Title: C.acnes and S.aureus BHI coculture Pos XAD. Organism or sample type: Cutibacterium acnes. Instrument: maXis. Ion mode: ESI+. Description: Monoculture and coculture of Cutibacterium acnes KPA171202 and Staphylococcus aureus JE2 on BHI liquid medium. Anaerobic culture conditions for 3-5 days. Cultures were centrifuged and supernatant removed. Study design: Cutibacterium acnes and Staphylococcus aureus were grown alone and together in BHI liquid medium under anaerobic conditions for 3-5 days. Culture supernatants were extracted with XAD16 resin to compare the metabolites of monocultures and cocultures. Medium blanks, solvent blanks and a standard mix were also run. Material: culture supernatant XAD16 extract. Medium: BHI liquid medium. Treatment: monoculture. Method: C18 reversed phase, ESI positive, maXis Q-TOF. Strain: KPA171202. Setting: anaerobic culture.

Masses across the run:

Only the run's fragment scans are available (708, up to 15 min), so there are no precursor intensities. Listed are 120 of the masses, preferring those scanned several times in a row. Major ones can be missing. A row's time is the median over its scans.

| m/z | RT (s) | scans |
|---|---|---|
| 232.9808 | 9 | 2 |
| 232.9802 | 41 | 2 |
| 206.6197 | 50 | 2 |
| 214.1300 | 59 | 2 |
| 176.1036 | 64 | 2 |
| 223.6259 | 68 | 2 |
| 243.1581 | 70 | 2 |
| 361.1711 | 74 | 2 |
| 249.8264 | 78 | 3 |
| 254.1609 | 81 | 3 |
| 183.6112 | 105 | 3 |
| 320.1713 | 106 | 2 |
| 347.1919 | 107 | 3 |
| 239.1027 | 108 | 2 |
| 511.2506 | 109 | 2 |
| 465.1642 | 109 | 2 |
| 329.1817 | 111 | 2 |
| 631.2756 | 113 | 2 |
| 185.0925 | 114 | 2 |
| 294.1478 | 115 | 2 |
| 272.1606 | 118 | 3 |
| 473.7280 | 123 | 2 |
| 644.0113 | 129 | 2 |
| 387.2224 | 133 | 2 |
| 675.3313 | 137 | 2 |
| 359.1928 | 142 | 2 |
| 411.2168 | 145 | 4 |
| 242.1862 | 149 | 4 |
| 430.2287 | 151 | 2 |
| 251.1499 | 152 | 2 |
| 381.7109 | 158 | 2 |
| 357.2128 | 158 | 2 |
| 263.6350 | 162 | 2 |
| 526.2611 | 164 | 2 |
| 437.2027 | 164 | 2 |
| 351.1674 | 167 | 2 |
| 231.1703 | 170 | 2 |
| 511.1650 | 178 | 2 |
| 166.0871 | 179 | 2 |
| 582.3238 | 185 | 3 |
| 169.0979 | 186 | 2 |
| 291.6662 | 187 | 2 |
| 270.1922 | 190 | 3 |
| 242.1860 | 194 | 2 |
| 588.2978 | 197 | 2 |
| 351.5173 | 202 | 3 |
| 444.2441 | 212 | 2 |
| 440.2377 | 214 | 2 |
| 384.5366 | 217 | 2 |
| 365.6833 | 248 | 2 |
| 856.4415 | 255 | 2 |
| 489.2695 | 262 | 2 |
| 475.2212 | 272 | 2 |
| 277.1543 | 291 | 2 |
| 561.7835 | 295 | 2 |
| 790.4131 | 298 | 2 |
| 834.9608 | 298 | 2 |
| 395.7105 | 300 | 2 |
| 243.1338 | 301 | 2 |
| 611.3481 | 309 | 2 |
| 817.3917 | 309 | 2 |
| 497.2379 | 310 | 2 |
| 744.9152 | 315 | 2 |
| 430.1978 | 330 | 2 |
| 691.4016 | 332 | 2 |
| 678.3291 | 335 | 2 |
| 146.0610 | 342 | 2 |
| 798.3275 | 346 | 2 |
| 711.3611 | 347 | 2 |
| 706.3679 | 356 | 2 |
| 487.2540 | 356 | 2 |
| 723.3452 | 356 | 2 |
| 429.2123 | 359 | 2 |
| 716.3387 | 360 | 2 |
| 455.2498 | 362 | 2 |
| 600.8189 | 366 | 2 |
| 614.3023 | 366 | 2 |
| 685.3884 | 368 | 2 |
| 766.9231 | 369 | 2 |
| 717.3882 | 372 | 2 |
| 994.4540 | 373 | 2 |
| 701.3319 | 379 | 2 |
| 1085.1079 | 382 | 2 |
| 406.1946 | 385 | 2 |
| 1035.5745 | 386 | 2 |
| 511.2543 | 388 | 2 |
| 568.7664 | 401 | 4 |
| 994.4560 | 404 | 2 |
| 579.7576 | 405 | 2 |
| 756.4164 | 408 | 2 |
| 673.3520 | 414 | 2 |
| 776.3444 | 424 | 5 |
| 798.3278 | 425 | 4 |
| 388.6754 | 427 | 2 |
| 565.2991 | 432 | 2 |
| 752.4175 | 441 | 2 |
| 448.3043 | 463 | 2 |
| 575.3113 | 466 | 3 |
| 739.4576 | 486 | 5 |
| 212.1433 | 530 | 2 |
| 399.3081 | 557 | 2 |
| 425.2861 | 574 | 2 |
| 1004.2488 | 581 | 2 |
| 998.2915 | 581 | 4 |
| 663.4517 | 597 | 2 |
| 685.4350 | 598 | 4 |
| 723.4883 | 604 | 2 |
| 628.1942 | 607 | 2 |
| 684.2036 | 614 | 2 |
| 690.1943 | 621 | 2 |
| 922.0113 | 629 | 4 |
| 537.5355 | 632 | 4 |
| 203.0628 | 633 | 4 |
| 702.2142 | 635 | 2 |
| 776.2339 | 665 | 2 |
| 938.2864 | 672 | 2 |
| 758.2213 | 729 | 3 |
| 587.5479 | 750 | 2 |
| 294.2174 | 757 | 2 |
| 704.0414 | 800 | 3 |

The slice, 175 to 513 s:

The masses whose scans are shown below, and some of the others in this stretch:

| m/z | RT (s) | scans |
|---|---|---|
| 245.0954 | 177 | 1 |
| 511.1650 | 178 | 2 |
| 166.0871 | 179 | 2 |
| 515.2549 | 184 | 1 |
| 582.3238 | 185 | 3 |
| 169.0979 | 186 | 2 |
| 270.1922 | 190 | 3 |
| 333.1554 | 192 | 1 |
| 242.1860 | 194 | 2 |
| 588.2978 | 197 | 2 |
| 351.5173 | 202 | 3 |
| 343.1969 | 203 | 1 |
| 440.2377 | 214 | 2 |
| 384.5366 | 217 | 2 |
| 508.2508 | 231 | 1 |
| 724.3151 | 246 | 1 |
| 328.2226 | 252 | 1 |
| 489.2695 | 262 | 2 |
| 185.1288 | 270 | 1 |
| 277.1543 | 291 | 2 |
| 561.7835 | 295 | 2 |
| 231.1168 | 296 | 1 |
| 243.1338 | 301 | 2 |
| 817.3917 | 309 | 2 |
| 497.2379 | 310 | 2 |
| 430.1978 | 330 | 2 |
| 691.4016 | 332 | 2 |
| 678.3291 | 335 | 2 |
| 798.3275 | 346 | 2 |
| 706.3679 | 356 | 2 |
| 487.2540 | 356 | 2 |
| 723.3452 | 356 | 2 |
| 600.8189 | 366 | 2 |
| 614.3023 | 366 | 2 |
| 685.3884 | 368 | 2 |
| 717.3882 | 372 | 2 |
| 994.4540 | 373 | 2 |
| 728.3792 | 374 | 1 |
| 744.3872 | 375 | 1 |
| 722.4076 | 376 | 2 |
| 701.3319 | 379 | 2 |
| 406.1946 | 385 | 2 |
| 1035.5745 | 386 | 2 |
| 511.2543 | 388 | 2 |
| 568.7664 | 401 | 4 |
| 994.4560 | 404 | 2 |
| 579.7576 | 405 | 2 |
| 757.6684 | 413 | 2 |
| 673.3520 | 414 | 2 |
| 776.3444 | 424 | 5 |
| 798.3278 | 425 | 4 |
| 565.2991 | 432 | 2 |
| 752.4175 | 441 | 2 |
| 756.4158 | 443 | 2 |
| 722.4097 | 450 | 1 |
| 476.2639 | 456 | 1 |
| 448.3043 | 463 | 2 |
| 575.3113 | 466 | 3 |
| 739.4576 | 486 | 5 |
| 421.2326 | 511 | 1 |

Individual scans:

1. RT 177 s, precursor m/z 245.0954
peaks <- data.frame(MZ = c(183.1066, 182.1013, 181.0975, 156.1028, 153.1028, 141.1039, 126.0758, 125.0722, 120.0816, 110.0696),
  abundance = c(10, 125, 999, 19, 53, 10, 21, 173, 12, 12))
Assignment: Tentative composition C10H17N2O3S+. A better scan would help confirm this. Estimated probability 0.70.
Chance of each structure for C10H16N2O3S [M+H]+:
- Cyclo(L-Pro-OMet), C[S+]([O-])CCC1NC(=O)C2CCCN2C1=O (13%)
- other (87%)
Annotated peaks:
- m/z 153.1028 C8H13N2O+ (C2H4O2S lost)
- m/z 181.0975 C9H13N2O2+ (CH4OS lost)

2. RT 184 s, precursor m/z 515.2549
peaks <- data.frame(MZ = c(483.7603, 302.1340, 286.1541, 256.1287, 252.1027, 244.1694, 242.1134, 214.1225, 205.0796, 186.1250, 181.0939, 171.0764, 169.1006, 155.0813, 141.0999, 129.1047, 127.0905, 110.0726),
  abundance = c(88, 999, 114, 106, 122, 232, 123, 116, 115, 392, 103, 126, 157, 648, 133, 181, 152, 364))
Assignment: Small ions: 169.1006 C13H13+.

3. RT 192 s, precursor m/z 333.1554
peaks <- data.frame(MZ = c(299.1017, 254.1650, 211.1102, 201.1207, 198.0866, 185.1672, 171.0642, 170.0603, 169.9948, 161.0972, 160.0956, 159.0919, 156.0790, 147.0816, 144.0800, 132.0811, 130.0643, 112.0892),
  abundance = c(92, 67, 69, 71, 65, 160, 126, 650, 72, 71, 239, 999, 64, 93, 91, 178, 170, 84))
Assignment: Ion C16H21N4O4+, likely [M+H]+ of C16H20N4O4; structure open. Estimated probability 0.72. Class: Carboxylic acids and derivatives.
Chance of each structure for C16H20N4O4 [M+H]+:
- tryptophylglutamine, NC(=O)CCC(NC(=O)C(N)Cc1c[nH]c2ccccc12)C(=O)O (37%)
- NC(=O)C(CCC(=O)O)NC(=O)C(N)Cc1c[nH]c2ccccc12 (in silico) (3%)
- other (60%)
Annotated peaks:
- m/z 130.0643 C9H8N+
- m/z 132.0811 C9H10N+
- m/z 144.0800 C10H10N+
- m/z 159.0919 C10H11N2+
- m/z 170.0603 C11H8NO+
- m/z 198.0866 C8H12N3O3+

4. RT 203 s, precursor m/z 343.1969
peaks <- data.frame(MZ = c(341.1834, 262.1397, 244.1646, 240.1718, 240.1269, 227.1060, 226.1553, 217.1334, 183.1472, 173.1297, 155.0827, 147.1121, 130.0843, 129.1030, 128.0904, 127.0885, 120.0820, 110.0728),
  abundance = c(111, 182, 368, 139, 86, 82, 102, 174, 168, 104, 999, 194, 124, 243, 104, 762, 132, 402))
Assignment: Tentative composition C15H27N4O5+. The call may need more than this one scan.

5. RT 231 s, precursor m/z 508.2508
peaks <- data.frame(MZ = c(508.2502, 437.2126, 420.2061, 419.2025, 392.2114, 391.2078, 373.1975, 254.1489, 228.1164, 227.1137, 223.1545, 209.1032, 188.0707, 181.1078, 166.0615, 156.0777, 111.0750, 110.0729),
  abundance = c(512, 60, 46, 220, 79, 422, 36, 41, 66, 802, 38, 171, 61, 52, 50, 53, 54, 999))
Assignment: Ion C22H34N7O7+, likely [M+H]+ of C22H33N7O7; structure open. Estimated probability 0.75. Class: Polypeptides.
Annotated peaks:
- m/z 181.1078 C8H13N4O+
- m/z 188.0707 C11H10NO2+
- m/z 209.1032 C9H13N4O2+
- m/z 227.1137 C9H15N4O3+
- m/z 254.1489 C12H20N3O3+
- m/z 391.2078 C18H27N6O4+
- m/z 419.2025 C19H27N6O5+ (C3H7NO2 lost)
- m/z 437.2126 C19H29N6O6+ (C3H5NO lost)
- m/z 508.2502 C22H34N7O7+ (precursor)

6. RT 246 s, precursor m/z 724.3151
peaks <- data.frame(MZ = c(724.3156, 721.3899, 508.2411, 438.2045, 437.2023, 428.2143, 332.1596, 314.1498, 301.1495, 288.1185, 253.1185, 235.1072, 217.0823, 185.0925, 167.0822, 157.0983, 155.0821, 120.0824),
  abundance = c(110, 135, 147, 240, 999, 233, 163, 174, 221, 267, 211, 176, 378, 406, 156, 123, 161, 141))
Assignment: Ion C31H46N7O13+, likely [M+H]+ of C31H45N7O13; structure open. Estimated probability 0.88. Class: Polypeptides.
Chance of each structure for C31H45N7O13 [M+H]+:
- CC(NC(=O)C(CCC(=O)O)NC(=O)C(N)CO)C(=O)N1CCCC1C(=O)NC(CO)C(=O)NC(Cc1ccccc1)C(=O)NC(CO)C(=O)O (in silico) (16%)
- CC(NC(=O)C(CO)NC(=O)C(N)CCC(=O)O)C(=O)N1CCCC1C(=O)NC(CO)C(=O)NC(Cc1ccccc1)C(=O)NC(CO)C(=O)O (in silico) (4%)
- other (80%)
Annotated peaks:
- m/z 185.0925 C8H13N2O3+
- m/z 235.1072 C12H15N2O3+
- m/z 314.1498 C17H20N3O3+
- m/z 724.3156 C31H46N7O13+ (precursor)

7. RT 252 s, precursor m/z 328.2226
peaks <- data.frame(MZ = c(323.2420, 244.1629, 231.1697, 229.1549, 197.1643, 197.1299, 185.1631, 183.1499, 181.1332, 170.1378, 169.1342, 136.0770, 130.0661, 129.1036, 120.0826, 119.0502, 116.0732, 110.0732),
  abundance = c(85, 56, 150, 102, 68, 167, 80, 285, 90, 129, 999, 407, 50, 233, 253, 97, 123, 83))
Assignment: The ion is C16H30N3O4+. A better scan would help confirm this.

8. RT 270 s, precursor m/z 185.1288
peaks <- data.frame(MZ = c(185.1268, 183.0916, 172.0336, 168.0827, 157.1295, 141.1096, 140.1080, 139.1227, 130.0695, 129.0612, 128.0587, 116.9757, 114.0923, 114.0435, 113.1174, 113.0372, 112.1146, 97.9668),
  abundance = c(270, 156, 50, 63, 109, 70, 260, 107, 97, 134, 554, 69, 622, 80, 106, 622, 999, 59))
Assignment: The ion is C9H17N2O2+. A better scan would help confirm this. Some main peaks are unassigned, so the spectrum may be mixed.

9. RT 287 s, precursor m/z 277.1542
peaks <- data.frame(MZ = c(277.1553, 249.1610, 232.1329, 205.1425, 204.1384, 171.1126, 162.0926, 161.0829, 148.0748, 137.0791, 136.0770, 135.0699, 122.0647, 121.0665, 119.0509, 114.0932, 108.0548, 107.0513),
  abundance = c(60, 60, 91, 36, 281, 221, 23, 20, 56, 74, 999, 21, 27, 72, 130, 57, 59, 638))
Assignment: Tentative composition C15H21N2O3+. The call may need more than this one scan.

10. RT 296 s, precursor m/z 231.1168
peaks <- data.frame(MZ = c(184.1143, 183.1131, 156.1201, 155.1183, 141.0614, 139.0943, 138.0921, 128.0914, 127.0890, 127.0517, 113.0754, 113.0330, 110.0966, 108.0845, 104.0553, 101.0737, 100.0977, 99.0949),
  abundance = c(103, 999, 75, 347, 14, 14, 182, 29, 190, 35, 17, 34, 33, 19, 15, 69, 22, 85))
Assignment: Tentative composition C10H19N2O2S+. The call may need more than this one scan. Estimated probability 0.77.
Chance of each structure for C10H18N2O2S [M+H]+:
- 3-(2-methylsulfanylethyl)-6-propan-2-ylpiperazine-2,5-dione, CSCCC1NC(=O)C(C(C)C)NC1=O (51%)
- other (49%)
Annotated peaks:
- m/z 155.1183 C8H15N2O+ (C2H4OS lost)
- m/z 183.1131 C9H15N2O2+ (CH4S lost)

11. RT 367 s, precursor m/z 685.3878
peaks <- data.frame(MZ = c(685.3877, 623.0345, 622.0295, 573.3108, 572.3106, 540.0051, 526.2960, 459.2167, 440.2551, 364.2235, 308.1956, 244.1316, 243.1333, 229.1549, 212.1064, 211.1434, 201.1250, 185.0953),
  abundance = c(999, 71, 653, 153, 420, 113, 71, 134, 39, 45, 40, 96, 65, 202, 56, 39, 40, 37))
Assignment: Ion C33H54N6NaO8+, likely [M+Na]+ of C33H54N6O8; structure open. Estimated probability 0.91. Class: Polypeptides. Another ion of the same compound would help confirm this.
Annotated peaks:
- m/z 185.0953 C13H13O+
- m/z 201.1250 C12H18NaO+
- m/z 211.1434 C11H19N2O2+
- m/z 212.1064 C14H14NO+
- m/z 685.3877 C33H54N6NaO8+ (precursor)

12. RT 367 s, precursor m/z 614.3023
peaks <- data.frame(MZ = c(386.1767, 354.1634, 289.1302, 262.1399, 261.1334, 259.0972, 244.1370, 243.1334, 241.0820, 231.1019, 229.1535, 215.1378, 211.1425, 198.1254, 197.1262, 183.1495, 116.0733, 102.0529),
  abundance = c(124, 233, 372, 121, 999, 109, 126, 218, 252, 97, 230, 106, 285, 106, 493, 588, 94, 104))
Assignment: Tentative composition C27H44N5O11+. A better scan would help confirm this. Estimated probability 0.82.
Annotated peaks:
- m/z 183.1495 C10H19N2O+
- m/z 197.1262 C8H15N5O+•
- m/z 211.1425 C11H19N2O2+
- m/z 215.1378 C10H19N2O3+
- m/z 229.1535 C11H21N2O3+
- m/z 231.1019 C14H15O3+
- m/z 241.0820 C10H13N2O5+
- m/z 243.1334 C11H19N2O4+
- m/z 262.1399 C10H20N3O5+
- m/z 354.1634 C16H24N3O6+
- m/z 386.1767 C13H28N3O10+

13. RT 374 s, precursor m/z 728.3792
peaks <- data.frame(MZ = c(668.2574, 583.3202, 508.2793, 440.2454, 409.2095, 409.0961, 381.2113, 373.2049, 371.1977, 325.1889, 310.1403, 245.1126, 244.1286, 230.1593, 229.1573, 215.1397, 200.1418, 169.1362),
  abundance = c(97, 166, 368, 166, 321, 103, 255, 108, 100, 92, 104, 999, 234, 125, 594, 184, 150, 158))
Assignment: Unknown.

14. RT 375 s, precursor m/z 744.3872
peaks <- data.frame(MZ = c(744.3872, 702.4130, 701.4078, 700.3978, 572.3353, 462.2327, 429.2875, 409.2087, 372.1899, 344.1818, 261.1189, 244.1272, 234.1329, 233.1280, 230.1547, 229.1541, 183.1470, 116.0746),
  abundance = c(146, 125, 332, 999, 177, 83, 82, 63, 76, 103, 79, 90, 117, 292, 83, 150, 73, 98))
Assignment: Ion C34H55N7NaO10+, likely [M+Na]+ of C34H55N7O10; structure open. Another ion of the same compound would help confirm this. Estimated probability 0.75.
Annotated peaks:
- m/z 183.1470 C8H20N2NaO+
- m/z 700.3978 C33H55N7NaO8+ (CO2 lost)
- m/z 744.3872 C34H55N7NaO10+ (precursor)

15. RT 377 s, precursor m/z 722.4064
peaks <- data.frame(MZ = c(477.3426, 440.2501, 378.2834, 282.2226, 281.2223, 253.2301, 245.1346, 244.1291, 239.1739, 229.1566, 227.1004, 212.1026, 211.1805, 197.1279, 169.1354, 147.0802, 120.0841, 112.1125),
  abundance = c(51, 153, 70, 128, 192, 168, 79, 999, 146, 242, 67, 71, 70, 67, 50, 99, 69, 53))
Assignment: Appears at about the same time as scan 14, and together they fit one molecule, C34H55N7O10, as [M+Na]+ there and [M+H]+ here. So this ion is probably C34H56N7O10+.
Annotated peaks:
- m/z 112.1125 C7H14N+
- m/z 147.0802 C10H11O+
- m/z 197.1279 C10H17N2O2+
- m/z 211.1805 C12H23N2O+
- m/z 212.1026 C9H14N3O3+
- m/z 239.1739 C13H23N2O2+
- m/z 281.2223 C16H29N2O2+
- m/z 282.2226 C9H28N7O3+

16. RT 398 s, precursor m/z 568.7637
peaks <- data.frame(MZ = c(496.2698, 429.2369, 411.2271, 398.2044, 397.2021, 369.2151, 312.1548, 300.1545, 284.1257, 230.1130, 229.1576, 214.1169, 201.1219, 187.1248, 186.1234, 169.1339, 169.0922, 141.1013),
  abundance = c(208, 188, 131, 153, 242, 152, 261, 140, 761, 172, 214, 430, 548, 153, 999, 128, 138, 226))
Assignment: Small ions: 169.1339 C9H17N2O+.

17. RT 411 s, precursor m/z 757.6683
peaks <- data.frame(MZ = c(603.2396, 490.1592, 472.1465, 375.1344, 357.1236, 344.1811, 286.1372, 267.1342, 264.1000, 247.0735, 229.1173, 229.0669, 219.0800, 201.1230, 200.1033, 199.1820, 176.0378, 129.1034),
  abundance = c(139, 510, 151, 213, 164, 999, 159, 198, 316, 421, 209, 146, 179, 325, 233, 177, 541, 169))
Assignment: Unassigned.

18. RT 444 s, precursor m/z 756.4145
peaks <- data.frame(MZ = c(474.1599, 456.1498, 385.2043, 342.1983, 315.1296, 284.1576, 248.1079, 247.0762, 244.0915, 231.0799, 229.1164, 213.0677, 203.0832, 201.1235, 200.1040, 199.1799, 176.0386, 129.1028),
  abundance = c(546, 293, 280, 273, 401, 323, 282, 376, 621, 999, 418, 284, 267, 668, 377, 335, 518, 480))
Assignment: Small ions: 129.1028 C6H13N2O+.

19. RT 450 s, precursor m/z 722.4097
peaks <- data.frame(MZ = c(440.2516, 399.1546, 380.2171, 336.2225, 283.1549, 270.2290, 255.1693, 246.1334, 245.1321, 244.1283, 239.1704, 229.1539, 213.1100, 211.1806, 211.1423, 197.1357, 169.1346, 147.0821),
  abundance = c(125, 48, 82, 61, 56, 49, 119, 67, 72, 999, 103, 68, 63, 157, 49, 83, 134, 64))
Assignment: Ion C34H56N7O10+, likely [M+H]+ of C34H55N7O10; structure open. Estimated probability 0.76.
Annotated peaks:
- m/z 211.1806 C12H23N2O+
- m/z 229.1539 C11H21N2O3+
- m/z 239.1704 C8H23N4O4+
- m/z 255.1693 C13H23N2O3+
- m/z 270.2290 C13H28N5O+
- m/z 283.1549 C16H19N4O+
- m/z 336.2225 C13H30N5O5+
- m/z 399.1546 C21H23N2O6+

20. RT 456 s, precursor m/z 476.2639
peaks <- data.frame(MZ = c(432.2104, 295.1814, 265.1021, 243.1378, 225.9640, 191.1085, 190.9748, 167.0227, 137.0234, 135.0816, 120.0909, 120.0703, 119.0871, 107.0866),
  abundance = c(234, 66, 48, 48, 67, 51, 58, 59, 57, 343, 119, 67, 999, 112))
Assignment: Tentative composition C26H38NO7+. A better scan would help confirm this. Some main peaks are unassigned, so the spectrum may be mixed.

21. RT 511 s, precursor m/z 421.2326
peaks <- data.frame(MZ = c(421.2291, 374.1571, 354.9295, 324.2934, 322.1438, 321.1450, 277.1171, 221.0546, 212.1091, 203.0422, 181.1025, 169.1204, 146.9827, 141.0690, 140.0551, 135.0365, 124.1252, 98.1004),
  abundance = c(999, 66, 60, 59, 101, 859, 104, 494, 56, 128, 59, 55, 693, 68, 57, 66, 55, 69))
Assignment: Small ions: 141.0690 C11H9+. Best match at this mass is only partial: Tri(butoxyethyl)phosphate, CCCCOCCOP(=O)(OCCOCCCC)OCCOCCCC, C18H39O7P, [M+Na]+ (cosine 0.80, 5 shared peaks).

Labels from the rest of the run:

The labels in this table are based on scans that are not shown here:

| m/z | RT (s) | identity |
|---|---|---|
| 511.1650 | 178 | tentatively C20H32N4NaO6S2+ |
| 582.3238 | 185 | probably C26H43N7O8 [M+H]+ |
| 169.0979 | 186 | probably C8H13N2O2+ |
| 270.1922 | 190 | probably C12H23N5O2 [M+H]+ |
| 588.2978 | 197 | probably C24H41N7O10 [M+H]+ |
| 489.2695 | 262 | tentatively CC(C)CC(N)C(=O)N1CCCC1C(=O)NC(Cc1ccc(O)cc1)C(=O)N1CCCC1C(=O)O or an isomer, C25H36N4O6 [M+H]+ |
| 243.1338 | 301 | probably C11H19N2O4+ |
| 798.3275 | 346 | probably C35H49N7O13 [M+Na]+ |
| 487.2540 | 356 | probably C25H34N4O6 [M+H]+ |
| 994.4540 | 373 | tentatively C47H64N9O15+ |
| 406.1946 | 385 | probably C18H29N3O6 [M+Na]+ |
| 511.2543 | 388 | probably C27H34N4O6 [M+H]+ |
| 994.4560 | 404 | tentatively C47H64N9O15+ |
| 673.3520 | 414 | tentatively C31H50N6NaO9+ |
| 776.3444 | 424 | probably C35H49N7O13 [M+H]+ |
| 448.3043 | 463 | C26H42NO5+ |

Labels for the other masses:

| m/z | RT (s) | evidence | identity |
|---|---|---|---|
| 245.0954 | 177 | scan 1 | tentatively C10H17N2O3S+ |
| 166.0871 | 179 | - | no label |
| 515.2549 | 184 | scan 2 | no label |
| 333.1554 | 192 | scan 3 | probably C16H20N4O4 [M+H]+ |
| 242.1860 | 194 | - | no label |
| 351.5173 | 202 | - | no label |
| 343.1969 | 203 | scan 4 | tentatively C15H27N4O5+ |
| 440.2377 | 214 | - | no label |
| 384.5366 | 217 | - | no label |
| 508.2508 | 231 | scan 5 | probably C22H33N7O7 [M+H]+ |
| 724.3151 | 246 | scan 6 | probably C31H45N7O13 [M+H]+ |
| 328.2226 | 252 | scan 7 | probably C16H30N3O4+ |
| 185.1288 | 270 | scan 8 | probably C9H17N2O2+ (the spectrum may be mixed) |
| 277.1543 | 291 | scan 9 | tentatively C15H21N2O3+ |
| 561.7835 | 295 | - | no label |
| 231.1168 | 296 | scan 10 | tentatively C10H19N2O2S+ |
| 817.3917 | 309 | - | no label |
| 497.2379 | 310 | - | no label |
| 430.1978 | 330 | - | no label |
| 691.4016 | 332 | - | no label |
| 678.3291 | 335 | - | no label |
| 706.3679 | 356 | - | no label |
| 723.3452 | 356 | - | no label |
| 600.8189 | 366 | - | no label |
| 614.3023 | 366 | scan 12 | tentatively C27H44N5O11+ |
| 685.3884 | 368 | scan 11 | probably C33H54N6O8 [M+Na]+ |
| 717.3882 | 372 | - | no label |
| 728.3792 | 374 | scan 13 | no label |
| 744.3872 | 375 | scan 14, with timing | probably [M+Na]+ of the molecule that gives 722.4076 (C34H55N7O10) |
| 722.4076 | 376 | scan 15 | probably C34H55N7O10 [M+H]+ |
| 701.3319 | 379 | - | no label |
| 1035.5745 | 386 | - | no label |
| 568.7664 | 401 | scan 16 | no label |
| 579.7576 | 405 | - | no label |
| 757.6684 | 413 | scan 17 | no label |
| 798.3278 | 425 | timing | probably [M+Na]+ of the molecule that gives 776.3444 (C35H49N7O13) |
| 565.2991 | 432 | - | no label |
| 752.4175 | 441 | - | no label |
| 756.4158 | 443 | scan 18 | no label |
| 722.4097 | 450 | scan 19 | probably C34H55N7O10 [M+H]+ |
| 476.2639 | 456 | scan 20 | tentatively C26H38NO7+ (the spectrum may be mixed) |
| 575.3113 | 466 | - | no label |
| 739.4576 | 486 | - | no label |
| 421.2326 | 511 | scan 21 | no label |

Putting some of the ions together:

- At 376 s, 2 masses probably come from one molecule, C34H55N7O10: 722.4076 [M+H]+ and 744.3872 [M+Na]+.
- At 424 s, 2 masses probably come from one molecule, C35H49N7O13: 776.3444 [M+H]+ and 798.3278 [M+Na]+.